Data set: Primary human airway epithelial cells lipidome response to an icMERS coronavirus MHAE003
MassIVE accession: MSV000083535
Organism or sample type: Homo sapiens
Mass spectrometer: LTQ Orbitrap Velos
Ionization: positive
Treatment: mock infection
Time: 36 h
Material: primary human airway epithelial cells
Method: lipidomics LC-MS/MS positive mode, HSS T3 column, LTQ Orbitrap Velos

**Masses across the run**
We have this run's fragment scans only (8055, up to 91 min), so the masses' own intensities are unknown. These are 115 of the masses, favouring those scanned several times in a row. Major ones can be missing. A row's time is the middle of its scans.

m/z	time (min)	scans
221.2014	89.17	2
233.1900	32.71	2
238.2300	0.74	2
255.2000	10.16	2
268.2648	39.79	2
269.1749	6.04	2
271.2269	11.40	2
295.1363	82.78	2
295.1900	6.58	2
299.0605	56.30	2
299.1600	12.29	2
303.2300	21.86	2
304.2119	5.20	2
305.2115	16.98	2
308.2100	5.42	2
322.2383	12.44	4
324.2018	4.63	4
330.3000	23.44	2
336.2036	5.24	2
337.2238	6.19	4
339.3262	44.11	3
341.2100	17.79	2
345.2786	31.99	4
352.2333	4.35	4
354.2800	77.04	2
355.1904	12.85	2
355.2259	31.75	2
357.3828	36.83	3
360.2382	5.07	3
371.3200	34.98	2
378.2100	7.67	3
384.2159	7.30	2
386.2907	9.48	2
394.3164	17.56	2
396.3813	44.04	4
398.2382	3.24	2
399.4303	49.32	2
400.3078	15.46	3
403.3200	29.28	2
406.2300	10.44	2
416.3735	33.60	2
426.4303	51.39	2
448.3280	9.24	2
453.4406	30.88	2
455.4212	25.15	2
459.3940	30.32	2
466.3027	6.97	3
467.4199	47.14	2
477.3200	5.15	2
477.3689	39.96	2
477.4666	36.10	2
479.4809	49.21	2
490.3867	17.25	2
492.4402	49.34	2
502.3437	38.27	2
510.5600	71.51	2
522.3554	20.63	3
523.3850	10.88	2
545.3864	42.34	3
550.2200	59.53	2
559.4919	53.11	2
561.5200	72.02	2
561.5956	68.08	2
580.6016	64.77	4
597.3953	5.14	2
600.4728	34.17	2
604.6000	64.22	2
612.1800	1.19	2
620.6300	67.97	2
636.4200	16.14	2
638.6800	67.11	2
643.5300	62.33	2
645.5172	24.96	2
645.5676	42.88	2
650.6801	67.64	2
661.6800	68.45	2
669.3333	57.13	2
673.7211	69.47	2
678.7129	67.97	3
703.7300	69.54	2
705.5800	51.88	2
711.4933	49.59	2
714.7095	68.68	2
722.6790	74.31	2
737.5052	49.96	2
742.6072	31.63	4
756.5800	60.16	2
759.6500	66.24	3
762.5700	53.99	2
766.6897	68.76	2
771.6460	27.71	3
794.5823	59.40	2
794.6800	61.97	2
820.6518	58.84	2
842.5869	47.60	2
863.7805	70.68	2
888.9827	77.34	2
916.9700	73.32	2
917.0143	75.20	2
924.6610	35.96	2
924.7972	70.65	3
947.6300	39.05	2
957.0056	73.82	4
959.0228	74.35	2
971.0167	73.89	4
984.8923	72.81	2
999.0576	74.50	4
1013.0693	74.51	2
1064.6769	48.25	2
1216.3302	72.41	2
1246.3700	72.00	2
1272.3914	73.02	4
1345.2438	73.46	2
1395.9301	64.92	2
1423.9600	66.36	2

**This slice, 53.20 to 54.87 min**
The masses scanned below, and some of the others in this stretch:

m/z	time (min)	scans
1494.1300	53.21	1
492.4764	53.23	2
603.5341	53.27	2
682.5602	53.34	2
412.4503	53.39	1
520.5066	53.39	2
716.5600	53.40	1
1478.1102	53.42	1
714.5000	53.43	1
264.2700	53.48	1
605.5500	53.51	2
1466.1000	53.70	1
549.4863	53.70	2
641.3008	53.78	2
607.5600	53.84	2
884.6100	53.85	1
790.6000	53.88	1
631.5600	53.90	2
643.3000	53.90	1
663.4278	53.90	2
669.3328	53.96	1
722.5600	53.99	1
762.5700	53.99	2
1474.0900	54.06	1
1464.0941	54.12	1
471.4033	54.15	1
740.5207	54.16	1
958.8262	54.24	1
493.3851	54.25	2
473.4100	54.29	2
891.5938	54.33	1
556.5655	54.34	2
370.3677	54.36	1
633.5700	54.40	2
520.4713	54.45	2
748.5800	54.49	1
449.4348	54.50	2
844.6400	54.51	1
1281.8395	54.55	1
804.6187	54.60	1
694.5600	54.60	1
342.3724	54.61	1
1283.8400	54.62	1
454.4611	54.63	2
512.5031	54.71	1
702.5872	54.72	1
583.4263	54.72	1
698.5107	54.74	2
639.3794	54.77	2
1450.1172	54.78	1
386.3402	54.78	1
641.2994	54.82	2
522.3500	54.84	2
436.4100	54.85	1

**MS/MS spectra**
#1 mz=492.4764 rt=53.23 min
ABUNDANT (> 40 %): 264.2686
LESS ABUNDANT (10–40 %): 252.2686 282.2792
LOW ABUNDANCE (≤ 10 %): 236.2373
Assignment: Lipid: Cer 18:1;O2/14:0 (C32H63NO3, [M+H-H2O]+).
Peaks:
  236.2373: C16H30N+
  252.2686: C17H34N+
  264.2686: C18H34N+
  282.2792: C18H36NO+

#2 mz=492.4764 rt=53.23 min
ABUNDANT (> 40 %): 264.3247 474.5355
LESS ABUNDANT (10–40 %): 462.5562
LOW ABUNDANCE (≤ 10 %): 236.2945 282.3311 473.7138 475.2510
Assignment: Ion formula C32H62NO2+; adduct and structure open. A better scan would help confirm this. Some main peaks are unassigned, so the spectrum may be mixed.

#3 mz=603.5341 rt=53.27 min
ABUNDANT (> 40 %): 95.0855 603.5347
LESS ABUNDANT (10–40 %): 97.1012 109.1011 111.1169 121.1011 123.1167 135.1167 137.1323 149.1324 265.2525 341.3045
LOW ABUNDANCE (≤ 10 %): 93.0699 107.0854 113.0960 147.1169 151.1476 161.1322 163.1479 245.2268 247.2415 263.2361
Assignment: C39H71O4+; most likely C39H72O5 as [M+H-H2O]+. No structure assigned. Class: Glycerolipids.
Peaks:
  93.0699: C7H9+
  95.0855: C7H11+
  97.1012: C7H13+
  107.0854: C8H11+
  109.1011: C8H13+
  111.1169: C8H15+
  113.0960: C7H13O+
  121.1011: C9H13+
  123.1167: C9H15+
  135.1167: C10H15+
  137.1323: C10H17+
  147.1169: C11H15+
  149.1324: C11H17+
  151.1476: C11H19+
  161.1322: C12H17+
  163.1479: C12H19+
  245.2268: C18H29+
  247.2415: C18H31+
  263.2361: C18H31O+
  265.2525: C18H33O+
  341.3045: C21H41O3+
  603.5347: C39H71O4+ (precursor)

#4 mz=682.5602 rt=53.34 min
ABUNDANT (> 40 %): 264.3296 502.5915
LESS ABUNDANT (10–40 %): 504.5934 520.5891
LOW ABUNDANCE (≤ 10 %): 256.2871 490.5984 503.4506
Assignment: Ion formula C40H76NO7+; adduct and structure open. A better scan would help confirm this. Some main peaks are unassigned, so the spectrum may be mixed.

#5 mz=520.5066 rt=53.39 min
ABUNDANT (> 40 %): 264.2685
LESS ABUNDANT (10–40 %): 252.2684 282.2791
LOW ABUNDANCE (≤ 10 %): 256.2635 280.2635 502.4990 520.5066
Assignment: Cer 18:1;O2/16:0, C34H67NO3, [M+H-H2O]+; ceramide by its class-specific fragments. Double-bond positions are not determined.
Peaks:
  252.2684: C17H34N+
  264.2685: C18H34N+
  282.2791: C18H36NO+
  502.4990: C34H64NO+ (H2O lost)
  520.5066: C34H66NO2+ (precursor)

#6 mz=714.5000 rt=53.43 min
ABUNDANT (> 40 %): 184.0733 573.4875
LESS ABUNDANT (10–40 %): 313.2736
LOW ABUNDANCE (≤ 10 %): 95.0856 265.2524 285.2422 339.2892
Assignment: Ion formula C39H73NO8P+; adduct and structure open. Class: Glycerophospholipids.
Peaks:
  184.0733: C5H15NO4P+
  313.2736: C19H37O3+
  573.4875: C37H65O4+ (C2H8NO4P lost)

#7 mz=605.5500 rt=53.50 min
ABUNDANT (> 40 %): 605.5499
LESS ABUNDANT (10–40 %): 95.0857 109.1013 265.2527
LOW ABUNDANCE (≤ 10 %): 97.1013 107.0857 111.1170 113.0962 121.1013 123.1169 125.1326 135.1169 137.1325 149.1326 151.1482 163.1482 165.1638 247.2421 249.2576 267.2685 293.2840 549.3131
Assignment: C39H73O4+; most likely C39H74O5 as [M+H-H2O]+. No structure assigned. Class: Glycerolipids.
Peaks:
  95.0857: C7H11+
  97.1013: C7H13+
  107.0857: C8H11+
  109.1013: C8H13+
  111.1170: C8H15+
  113.0962: C7H13O+
  121.1013: C9H13+
  123.1169: C9H15+
  125.1326: C9H17+
  135.1169: C10H15+
  137.1325: C10H17+
  149.1326: C11H17+
  151.1482: C11H19+
  163.1482: C12H19+
  165.1638: C12H21+
  247.2421: C18H31+
  249.2576: C18H33+
  265.2527: C18H33O+
  267.2685: C18H35O+
  293.2840: C20H37O+
  605.5499: C39H73O4+ (precursor)

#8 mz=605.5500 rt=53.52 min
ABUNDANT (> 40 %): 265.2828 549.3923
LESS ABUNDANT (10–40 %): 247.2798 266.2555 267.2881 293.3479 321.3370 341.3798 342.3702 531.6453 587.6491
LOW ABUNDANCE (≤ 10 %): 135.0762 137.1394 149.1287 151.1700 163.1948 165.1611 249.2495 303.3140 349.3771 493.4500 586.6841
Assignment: Tentative composition C39H73O4+. Some main peaks are unassigned, so the spectrum may be mixed.

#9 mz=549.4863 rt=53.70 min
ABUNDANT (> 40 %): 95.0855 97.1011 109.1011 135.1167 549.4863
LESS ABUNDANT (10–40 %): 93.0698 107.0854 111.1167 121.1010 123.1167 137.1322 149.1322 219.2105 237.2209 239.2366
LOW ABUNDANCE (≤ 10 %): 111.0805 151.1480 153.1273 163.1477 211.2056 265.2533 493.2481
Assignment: C35H65O4+; most likely C35H66O5 as [M+H-H2O]+. No structure assigned. Class: Glycerolipids.
Peaks:
  93.0698: C7H9+
  95.0855: C7H11+
  97.1011: C7H13+
  107.0854: C8H11+
  109.1011: C8H13+
  111.0805: C7H11O+
  111.1167: C8H15+
  121.1010: C9H13+
  123.1167: C9H15+
  135.1167: C10H15+
  137.1322: C10H17+
  149.1322: C11H17+
  151.1480: C11H19+
  153.1273: C10H17O+
  163.1477: C12H19+
  211.2056: C14H27O+
  219.2105: C16H27+
  237.2209: C16H29O+
  239.2366: C16H31O+
  265.2533: C18H33O+
  549.4863: C35H65O4+ (precursor)

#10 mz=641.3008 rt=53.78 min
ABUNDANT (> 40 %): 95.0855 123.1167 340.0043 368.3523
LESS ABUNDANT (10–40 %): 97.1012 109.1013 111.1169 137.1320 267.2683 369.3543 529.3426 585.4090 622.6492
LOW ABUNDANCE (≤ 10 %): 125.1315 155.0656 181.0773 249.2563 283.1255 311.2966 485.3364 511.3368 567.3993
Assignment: Fragments with one fitting formula: 137.1320 C10H17+, 125.1315 C9H17+, 123.1167 C9H15+, 111.1169 C8H15+, 109.1013 C8H13+, 97.1012 C7H13+, 95.0855 C7H11+.

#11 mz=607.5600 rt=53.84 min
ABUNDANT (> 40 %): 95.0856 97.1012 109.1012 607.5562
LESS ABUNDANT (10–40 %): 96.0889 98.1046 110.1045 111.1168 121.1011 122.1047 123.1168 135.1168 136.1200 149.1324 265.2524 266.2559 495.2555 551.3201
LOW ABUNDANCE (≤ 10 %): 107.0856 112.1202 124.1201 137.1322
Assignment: Fragments with one fitting formula: 149.1324 C11H17+, 137.1322 C10H17+, 135.1168 C10H15+, 123.1168 C9H15+, 121.1011 C9H13+, 111.1168 C8H15+, 109.1012 C8H13+, 107.0856 C8H11+, 97.1012 C7H13+, 95.0856 C7H11+.

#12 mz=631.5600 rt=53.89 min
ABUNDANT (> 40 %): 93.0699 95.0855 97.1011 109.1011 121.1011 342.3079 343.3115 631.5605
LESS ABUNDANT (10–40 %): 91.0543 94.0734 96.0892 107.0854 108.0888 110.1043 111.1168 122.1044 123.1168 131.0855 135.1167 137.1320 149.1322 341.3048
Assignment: Fragments with one fitting formula: 149.1322 C11H17+, 137.1320 C10H17+, 135.1167 C10H15+, 131.0855 C10H11+, 123.1168 C9H15+, 121.1011 C9H13+, 111.1168 C8H15+, 109.1011 C8H13+, 107.0854 C8H11+, 97.1011 C7H13+, 95.0855 C7H11+, 93.0699 C7H9+, 91.0543 C7H7+.

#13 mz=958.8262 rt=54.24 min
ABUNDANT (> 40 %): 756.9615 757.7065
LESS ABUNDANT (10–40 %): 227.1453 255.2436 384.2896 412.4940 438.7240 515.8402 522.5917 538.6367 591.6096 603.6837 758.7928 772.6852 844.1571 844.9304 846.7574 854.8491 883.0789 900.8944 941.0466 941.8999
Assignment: Tentative composition C56H112NO10+. This ion alone may not settle the call.

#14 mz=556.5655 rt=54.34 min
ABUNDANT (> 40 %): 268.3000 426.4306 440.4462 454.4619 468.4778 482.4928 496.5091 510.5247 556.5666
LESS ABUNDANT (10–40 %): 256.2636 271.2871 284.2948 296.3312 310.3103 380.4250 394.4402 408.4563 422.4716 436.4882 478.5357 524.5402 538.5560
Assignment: C35H74NO3+; most likely C35H73NO3 as [M+H]+. No structure assigned.
Peaks:
  256.2636: C16H34NO+
  268.3000: C18H38N+
  284.2948: C18H38NO+
  296.3312: C20H42N+
  380.4250: C26H54N+ (C9H20O3 lost)
  394.4402: C27H56N+ (C8H18O3 lost)
  408.4563: C28H58N+ (C7H16O3 lost)
  422.4716: C29H60N+ (C6H14O3 lost)
  426.4306: C27H56NO2+ (C8H18O lost)
  436.4882: C30H62N+ (C5H12O3 lost)
  440.4462: C28H58NO2+ (C7H16O lost)
  454.4619: C29H60NO2+ (C6H14O lost)
  468.4778: C30H62NO2+ (C5H12O lost)
  478.5357: C33H68N+ (C2H6O3 lost)
  482.4928: C31H64NO2+ (C4H10O lost)
  496.5091: C32H66NO2+ (C3H8O lost)
  510.5247: C33H68NO2+ (C2H6O lost)
  524.5402: C34H70NO2+ (CH4O lost)
  538.5560: C35H72NO2+ (H2O lost)
  556.5666: C35H74NO3+ (precursor)

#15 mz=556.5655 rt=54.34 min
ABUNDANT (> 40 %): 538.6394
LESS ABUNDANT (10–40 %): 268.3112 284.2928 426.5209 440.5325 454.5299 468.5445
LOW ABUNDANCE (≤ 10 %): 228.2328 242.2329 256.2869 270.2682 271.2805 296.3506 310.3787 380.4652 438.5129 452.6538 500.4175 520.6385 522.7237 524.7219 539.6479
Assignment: Tentative composition C35H74NO3+.

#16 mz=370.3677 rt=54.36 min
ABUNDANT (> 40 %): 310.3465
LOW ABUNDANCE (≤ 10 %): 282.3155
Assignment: Ion formula C23H48NO2+; adduct and structure open. Class: Fatty Acyls.
Peaks:
  282.3155: C19H40N+ (C4H8O2 lost)
  310.3465: C21H44N+ (C2H4O2 lost)

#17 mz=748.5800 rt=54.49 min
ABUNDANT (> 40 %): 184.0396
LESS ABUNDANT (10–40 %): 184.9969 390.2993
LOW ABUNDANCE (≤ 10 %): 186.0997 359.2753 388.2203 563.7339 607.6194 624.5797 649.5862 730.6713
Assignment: A weak lead: PC 33:0, C41H82NO8P, [M+H]+. A better scan would help confirm this.
Peaks:
  184.0396: C11H6NO2+
  359.2753: C27H35+
  390.2993: C24H40NO3+

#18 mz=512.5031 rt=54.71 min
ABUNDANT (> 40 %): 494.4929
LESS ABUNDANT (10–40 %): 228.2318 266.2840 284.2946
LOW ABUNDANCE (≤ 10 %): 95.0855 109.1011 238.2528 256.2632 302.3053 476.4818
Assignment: [M+H]+ of Cer 32:0;O2, C32H65NO3; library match, given at the level the spectrum supports. Only the total of carbons and double bonds is known.
Peaks:
  95.0855: C7H11+
  109.1011: C8H13+
  228.2318: C14H30NO+
  238.2528: C16H32N+
  256.2632: C16H34NO+
  266.2840: C18H36N+
  284.2946: C18H38NO+
  302.3053: C18H40NO2+
  476.4818: C32H62NO+ (2 H2O lost)
  494.4929: C32H64NO2+ (H2O lost)

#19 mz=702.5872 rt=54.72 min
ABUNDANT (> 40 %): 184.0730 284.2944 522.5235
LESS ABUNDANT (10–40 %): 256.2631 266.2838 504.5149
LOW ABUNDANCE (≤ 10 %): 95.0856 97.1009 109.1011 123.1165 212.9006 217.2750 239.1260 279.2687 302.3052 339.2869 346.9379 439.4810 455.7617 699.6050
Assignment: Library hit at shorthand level: HexCer 34:0;O2 | C40H79NO8 | [M+H]+. Sum composition; the individual chains are not resolved.
Peaks:
  95.0856: C7H11+
  256.2631: C16H34NO+
  266.2838: C18H36N+
  284.2944: C18H38NO+
  302.3052: C18H40NO2+
  504.5149: C34H66NO+ (C6H14O7 lost)
  522.5235: C34H68NO2+ (C6H12O6 lost)

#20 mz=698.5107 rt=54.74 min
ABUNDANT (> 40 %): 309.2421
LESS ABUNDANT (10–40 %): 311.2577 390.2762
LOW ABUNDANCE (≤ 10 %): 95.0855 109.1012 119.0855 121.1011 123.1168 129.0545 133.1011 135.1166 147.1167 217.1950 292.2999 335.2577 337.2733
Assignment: Ion formula C39H73NO7P+; adduct and structure open. Class: Glycerophospholipids.
Peaks:
  95.0855: C7H11+
  109.1012: C8H13+
  292.2999: C20H38N+
  309.2421: C19H33O3+
  311.2577: C19H35O3+
  335.2577: C21H35O3+
  337.2733: C21H37O3+
  390.2762: C20H41NO4P+

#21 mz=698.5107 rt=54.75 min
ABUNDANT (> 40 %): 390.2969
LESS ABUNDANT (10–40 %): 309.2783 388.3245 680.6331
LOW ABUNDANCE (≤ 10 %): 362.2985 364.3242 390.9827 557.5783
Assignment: Ion formula C39H73NO7P+; adduct and structure open. A better scan would help confirm this.

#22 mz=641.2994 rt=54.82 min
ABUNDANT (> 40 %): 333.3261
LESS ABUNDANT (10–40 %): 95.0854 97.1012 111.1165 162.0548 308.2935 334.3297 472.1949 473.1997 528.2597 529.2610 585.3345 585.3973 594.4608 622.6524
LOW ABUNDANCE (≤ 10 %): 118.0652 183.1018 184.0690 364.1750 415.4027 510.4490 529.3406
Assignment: Fragments with one fitting formula: 118.0652 C8H8N+, 111.1165 C8H15+, 97.1012 C7H13+, 95.0854 C7H11+.

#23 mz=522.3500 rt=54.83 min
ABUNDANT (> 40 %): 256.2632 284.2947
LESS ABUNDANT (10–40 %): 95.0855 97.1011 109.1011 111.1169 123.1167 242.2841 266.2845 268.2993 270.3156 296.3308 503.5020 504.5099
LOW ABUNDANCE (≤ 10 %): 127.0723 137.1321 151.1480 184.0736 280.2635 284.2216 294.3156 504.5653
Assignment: Fragments with one fitting formula: 151.1480 C11H19+, 137.1321 C10H17+, 123.1167 C9H15+, 111.1169 C8H15+, 109.1011 C8H13+, 97.1011 C7H13+, 95.0855 C7H11+.

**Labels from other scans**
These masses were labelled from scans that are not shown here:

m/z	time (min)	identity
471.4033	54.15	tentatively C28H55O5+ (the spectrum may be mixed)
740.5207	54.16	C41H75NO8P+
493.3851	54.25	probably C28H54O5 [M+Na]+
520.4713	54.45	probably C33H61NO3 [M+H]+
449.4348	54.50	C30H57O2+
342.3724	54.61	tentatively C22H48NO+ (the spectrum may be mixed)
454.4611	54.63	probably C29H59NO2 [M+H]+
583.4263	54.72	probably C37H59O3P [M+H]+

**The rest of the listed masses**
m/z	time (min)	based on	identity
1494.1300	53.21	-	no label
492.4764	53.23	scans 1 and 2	Cer 18:1;O2/14:0, C32H63NO3 [M+H-H2O]+
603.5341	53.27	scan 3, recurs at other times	probably C39H72O5 [M+H-H2O]+ (perhaps background, or a peak's tail)
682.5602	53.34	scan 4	probably C40H76NO7+ (the spectrum may be mixed)
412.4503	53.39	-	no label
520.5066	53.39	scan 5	Cer 18:1;O2/16:0, C34H67NO3 [M+H-H2O]+
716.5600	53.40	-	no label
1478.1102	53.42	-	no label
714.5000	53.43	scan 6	C39H73NO8P+
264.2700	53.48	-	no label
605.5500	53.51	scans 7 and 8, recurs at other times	probably C39H74O5 [M+H-H2O]+ (perhaps background, or a peak's tail)
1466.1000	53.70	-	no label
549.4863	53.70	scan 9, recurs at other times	probably C35H66O5 [M+H-H2O]+ (perhaps background, or a peak's tail)
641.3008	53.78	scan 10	no label
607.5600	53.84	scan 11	no label
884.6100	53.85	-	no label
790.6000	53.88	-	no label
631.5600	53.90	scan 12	no label
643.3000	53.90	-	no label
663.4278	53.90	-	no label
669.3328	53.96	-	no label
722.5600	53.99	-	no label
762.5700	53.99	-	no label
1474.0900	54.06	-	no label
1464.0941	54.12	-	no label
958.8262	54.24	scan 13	tentatively C56H112NO10+
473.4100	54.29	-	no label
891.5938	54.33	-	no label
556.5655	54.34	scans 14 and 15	probably C35H73NO3 [M+H]+
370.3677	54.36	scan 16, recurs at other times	C23H48NO2+ (perhaps background, or a peak's tail)
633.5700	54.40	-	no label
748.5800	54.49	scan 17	tentatively PC 33:0, C41H82NO8P [M+H]+
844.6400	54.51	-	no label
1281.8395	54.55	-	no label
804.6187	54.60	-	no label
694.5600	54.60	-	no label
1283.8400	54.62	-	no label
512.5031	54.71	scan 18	putatively Cer 32:0;O2, C32H65NO3 [M+H]+
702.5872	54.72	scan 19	putatively HexCer 34:0;O2, C40H79NO8 [M+H]+
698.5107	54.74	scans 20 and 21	C39H73NO7P+
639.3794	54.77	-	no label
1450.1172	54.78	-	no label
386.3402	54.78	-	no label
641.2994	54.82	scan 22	no label
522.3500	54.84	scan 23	no label
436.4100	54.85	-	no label